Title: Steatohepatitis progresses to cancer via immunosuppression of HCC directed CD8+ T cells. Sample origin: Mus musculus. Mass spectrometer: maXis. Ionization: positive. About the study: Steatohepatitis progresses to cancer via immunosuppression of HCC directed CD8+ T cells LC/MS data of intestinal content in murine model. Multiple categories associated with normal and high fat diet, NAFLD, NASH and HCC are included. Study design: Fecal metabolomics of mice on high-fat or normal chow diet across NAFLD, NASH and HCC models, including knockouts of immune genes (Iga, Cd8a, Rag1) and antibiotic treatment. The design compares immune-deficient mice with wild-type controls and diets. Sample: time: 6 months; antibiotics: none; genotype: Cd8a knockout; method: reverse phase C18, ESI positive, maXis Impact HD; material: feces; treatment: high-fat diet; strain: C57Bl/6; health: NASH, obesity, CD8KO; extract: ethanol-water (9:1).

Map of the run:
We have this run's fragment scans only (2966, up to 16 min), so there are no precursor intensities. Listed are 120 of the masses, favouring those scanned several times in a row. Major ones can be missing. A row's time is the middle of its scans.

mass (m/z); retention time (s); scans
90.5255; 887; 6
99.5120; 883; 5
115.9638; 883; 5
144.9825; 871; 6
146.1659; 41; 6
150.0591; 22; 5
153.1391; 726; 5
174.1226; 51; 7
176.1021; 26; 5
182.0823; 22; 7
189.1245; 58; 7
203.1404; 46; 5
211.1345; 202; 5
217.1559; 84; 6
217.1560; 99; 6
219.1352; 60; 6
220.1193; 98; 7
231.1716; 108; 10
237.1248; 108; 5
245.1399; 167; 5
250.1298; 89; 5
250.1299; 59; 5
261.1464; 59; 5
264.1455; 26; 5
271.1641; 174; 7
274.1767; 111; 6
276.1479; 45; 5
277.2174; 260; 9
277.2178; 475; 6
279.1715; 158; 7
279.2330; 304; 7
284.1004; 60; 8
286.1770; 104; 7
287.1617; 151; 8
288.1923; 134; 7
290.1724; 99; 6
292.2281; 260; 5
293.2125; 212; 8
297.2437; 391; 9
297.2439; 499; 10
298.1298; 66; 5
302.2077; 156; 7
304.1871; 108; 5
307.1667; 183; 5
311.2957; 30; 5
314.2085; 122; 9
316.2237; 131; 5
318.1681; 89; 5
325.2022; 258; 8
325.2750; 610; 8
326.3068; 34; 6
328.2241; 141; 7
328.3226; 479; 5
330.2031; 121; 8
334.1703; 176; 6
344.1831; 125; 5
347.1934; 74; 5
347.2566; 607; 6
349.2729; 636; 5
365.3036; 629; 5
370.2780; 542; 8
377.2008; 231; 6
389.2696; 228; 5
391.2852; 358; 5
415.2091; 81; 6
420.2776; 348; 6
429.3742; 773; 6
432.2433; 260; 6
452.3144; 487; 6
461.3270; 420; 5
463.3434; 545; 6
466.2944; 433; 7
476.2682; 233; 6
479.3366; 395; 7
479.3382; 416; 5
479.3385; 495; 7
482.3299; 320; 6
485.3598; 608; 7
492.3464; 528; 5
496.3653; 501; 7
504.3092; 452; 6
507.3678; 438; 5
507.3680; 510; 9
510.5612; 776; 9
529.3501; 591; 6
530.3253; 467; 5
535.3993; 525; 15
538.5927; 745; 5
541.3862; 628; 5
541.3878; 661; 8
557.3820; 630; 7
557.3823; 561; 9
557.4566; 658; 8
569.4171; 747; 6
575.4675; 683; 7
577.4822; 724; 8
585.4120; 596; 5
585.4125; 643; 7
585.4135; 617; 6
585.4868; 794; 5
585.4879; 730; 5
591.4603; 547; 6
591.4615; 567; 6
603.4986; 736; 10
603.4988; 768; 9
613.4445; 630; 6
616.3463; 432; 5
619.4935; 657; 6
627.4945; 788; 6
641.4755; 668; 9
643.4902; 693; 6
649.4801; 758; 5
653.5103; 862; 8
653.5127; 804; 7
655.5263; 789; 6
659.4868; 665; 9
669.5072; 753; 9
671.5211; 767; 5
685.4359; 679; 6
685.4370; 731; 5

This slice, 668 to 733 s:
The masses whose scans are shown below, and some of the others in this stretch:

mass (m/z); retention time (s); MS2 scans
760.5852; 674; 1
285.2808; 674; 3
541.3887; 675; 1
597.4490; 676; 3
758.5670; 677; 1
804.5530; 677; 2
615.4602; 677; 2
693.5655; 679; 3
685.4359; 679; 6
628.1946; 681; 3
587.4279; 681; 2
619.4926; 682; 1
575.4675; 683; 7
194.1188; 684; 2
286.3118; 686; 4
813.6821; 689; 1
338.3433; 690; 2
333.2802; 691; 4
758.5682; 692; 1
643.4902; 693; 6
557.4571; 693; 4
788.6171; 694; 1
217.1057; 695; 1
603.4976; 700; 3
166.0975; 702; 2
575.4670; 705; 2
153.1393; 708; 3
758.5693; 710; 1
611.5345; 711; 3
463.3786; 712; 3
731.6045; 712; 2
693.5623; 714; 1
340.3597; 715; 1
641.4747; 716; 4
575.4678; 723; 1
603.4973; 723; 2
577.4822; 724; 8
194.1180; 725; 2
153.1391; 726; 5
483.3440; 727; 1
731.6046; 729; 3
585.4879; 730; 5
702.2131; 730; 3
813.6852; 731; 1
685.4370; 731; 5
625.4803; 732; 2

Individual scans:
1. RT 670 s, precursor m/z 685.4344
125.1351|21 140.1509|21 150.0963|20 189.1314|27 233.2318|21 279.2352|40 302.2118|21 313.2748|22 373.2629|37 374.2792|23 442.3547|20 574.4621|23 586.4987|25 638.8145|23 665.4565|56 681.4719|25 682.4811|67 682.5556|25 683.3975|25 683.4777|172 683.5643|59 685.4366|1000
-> Ion formula probably C42H63NaO4P+. Another ion of the same compound would help confirm this.

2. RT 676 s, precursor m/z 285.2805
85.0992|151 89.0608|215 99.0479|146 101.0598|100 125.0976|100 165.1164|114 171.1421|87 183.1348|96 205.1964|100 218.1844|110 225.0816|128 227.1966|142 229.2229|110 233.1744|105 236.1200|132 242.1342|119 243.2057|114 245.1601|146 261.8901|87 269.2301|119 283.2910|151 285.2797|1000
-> Ion formula probably C18H37O2+. A better scan would help confirm this.

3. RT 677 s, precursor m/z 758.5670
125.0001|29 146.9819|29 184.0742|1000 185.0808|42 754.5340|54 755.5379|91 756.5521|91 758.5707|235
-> Ion C42H81NO8P+, likely [M+H]+ of C42H80NO8P; structure open. Confidence 0.95.
Peaks:
- 185.0808 C9H13O4+
- 758.5707 precursor

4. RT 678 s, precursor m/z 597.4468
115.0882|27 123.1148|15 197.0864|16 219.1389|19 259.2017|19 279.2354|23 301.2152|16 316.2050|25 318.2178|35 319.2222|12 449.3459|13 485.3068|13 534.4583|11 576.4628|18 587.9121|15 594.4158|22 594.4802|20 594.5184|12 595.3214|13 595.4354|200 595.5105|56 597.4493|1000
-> Ion formula probably C38H61O5+. A better scan would help confirm this.

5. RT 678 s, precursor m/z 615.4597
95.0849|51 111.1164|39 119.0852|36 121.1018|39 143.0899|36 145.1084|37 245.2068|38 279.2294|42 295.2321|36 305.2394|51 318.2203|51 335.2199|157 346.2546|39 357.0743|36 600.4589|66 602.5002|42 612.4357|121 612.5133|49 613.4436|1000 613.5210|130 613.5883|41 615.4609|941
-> Ion formula probably C36H64NaO6+. A better scan would help confirm this.

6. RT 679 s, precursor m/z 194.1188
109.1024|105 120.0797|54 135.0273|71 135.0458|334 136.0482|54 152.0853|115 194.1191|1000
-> Composition C11H16NO2+; not identified further. A better scan would help confirm this.

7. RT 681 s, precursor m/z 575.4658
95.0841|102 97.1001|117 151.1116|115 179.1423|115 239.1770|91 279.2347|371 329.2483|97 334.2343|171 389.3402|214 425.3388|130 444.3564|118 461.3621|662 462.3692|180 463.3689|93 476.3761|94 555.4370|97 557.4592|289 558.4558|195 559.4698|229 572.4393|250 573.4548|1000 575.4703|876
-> Ion formula probably C36H63O5+. A better scan would help confirm this. Confidence 0.87.
Peaks:
- 95.0841 C7H11+
- 97.1001 C7H13+
- 151.1116 C10H15O+
- 179.1423 C12H19O+
- 239.1770 C18H23+
- 279.2347 C18H31O2+
- 329.2483 C22H33O2+
- 389.3402 C26H45O2+
- 461.3621 C29H49O4+
- 557.4592 C36H61O4+ loss of H2O
- 575.4703 precursor

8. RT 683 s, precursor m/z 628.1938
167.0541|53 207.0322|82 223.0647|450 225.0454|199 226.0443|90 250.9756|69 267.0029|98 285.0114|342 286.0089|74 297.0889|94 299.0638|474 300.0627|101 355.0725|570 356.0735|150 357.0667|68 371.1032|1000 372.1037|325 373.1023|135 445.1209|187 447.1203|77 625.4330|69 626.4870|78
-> Likely siloxane background ion. Confidence 0.95.

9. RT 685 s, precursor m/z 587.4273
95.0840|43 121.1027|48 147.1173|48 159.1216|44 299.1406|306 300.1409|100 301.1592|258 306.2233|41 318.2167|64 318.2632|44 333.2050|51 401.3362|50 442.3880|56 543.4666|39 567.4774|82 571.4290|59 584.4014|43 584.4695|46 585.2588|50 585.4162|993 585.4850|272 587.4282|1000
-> Ion formula probably C36H59O6+. A better scan would help confirm this.

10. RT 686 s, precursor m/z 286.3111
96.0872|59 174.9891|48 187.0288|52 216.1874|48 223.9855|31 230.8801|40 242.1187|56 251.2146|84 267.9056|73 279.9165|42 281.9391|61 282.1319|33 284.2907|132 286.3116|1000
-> Ion formula probably C18H40NO+. A better scan would help confirm this.

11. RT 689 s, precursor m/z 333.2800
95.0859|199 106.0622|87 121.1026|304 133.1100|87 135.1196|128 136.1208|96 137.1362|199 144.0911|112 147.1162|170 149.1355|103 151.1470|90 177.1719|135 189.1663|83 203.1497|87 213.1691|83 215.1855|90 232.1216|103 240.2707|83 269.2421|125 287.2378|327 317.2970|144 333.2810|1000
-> Ion formula probably C22H37O2+.

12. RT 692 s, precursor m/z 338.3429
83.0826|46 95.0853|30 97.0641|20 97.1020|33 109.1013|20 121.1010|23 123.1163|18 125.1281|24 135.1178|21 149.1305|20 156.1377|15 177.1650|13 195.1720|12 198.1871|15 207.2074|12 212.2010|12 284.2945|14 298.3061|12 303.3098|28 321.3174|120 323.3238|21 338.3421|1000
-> Likely the lipid FA 22:1 amide (C22H43NO, [M+H]+). Confidence 0.75.
Peaks:
- 95.0853 C7H11+
- 97.0641 C6H9O+
- 97.1020 C7H13+
- 109.1013 C8H13+
- 121.1010 C9H13+
- 123.1163 C9H15+
- 135.1178 C10H15+
- 156.1377 C9H18NO+
- 177.1650 C13H21+
- 198.1871 C12H24NO+
- 212.2010 C13H26NO+
- 284.2945 C18H38NO+ loss of C4H6
- 321.3174 C22H41O+ loss of NH3
- 338.3421 precursor

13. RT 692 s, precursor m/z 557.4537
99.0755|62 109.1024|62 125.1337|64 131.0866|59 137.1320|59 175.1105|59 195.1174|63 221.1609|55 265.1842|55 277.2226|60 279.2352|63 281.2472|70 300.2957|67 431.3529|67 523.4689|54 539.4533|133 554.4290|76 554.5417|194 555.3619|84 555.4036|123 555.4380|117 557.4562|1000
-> Ion formula probably C36H61O4+. A better scan would help confirm this.

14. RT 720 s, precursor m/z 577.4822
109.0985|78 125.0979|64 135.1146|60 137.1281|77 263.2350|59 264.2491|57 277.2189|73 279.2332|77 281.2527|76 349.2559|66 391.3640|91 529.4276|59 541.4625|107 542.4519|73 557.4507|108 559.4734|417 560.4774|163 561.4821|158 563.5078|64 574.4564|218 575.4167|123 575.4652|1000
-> Ion formula probably C36H65O5+.

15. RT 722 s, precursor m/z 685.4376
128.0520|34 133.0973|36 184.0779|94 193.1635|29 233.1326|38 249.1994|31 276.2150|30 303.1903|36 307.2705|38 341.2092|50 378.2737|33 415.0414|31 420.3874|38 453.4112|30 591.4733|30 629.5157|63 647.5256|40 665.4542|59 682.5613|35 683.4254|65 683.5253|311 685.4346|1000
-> Composition C42H63NaO4P+; not identified further. Another ion of the same compound would help confirm this.

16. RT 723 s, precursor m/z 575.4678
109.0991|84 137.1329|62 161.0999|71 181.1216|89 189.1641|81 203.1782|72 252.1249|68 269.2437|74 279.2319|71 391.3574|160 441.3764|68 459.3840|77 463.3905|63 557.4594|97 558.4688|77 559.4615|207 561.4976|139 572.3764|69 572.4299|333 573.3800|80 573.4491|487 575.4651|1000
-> Ion formula probably C36H63O5+.

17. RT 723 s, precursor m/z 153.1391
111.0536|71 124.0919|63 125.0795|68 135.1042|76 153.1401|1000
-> Ion formula probably C9H17N2+.

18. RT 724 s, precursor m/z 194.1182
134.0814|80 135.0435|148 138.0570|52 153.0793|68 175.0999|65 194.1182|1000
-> Ion C11H16NO2+, likely [M+H]+ of C11H15NO2; structure open. Confidence 0.85.
Candidates for C11H15NO2 [M+H]+, with the chance of each:
- 1,3-Benzodioxolylbutanamine, CCC(N)Cc1ccc2c(c1)OCO2 0.15
- N-(1,3-benzodioxol-5-ylmethyl)propan-2-amine, CC(C)NCc1ccc2c(c1)OCO2 0.03
- 4-(hydroxymethyl)-N-propylbenzamide, CCCNC(=O)c1ccc(CO)cc1 0.03
- none of these 0.79
Peaks:
- 135.0435 C8H7O2+ loss of C3H9N
- 194.1182 precursor

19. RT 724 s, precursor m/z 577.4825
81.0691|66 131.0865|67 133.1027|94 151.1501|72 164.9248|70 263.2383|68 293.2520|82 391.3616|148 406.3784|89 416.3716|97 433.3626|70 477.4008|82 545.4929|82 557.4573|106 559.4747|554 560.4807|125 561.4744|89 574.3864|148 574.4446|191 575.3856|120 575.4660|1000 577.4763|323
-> Ion formula probably C36H65O5+.

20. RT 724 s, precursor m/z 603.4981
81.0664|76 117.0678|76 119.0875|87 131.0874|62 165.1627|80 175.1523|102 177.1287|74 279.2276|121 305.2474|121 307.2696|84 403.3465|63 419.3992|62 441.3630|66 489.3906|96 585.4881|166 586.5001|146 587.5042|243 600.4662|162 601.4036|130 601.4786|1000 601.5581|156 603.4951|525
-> Ion formula probably C38H67O5+.

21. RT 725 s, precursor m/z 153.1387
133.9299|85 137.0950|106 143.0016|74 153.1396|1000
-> Ion formula probably C9H17N2+.

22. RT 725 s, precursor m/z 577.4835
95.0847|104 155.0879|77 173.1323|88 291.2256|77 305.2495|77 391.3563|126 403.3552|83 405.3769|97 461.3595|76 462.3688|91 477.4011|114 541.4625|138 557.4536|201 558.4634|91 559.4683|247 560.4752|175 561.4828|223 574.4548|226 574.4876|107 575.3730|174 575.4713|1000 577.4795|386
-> Ion formula probably C36H65O5+.

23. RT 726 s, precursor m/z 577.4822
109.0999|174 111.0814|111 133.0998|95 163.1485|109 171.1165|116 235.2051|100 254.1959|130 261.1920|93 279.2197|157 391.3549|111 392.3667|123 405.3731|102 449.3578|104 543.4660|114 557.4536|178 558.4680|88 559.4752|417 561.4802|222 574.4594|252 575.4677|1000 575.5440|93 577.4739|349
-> Ion formula probably C36H65O5+.

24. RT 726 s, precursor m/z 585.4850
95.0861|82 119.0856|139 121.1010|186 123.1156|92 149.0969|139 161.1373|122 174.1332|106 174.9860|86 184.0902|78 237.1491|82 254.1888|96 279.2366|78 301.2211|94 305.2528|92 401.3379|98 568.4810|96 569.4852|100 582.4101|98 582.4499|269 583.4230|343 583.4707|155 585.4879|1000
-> Ion formula probably C38H65O4+. A better scan would help confirm this.

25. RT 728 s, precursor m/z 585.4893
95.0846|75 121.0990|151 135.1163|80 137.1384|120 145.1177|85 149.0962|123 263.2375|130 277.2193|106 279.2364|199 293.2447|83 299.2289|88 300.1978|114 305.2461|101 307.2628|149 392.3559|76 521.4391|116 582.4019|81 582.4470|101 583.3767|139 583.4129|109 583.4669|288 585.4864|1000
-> Ion formula probably C38H65O4+. A better scan would help confirm this.

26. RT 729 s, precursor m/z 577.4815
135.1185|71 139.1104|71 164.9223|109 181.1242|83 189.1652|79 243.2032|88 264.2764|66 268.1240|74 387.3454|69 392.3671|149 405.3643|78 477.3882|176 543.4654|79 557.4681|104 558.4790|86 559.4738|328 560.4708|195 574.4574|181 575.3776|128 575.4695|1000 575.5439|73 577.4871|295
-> Ion formula probably C36H65O5+.

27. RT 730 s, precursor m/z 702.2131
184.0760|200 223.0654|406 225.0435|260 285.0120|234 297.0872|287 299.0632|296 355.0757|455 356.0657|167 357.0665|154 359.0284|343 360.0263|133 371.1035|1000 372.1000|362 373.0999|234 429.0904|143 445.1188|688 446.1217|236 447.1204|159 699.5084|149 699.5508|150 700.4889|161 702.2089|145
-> Likely siloxane background ion. Confidence 0.95.

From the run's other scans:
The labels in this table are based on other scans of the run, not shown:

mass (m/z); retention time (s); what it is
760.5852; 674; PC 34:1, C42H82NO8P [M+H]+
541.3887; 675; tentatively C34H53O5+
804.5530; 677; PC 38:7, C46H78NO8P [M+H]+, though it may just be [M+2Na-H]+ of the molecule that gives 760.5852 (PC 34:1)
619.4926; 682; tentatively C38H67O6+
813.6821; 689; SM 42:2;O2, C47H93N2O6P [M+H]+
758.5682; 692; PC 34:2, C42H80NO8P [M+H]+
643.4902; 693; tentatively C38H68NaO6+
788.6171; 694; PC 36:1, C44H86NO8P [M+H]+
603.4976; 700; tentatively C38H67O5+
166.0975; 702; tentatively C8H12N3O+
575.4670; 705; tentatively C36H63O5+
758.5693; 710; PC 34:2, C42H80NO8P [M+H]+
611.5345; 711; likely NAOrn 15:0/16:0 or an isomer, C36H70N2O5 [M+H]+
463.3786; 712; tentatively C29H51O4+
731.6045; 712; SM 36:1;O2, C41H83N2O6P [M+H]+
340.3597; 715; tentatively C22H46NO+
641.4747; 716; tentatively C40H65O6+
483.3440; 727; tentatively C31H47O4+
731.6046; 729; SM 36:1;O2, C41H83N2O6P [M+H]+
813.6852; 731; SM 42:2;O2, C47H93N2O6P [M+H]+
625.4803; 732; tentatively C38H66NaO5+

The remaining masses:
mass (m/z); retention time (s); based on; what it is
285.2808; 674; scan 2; tentatively C18H37O2+
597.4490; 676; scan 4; tentatively C38H61O5+
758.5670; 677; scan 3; probably C42H80NO8P [M+H]+
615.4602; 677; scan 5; tentatively C36H64NaO6+
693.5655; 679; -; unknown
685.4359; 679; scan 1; tentatively C42H63NaO4P+
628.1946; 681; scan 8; probably a siloxane background ion
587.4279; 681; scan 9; tentatively C36H59O6+
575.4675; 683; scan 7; tentatively C36H63O5+
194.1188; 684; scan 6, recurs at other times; probably C11H16NO2+ (perhaps background, or a peak's tail)
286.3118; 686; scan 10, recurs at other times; tentatively C18H40NO+ (perhaps background, or a peak's tail)
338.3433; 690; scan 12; likely FA 22:1 amide, C22H43NO [M+H]+, usually a lab contaminant
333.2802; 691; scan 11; tentatively C22H37O2+
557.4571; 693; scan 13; tentatively C36H61O4+
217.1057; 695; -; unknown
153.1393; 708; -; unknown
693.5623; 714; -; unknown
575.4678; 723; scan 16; tentatively C36H63O5+
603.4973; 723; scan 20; tentatively C38H67O5+
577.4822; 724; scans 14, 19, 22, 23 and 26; tentatively C36H65O5+
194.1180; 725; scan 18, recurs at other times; probably C11H15NO2 [M+H]+ (perhaps background, or a peak's tail)
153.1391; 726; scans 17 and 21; tentatively C9H17N2+
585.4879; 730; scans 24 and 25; tentatively C38H65O4+
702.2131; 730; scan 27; probably a siloxane background ion
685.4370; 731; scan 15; probably C42H63NaO4P+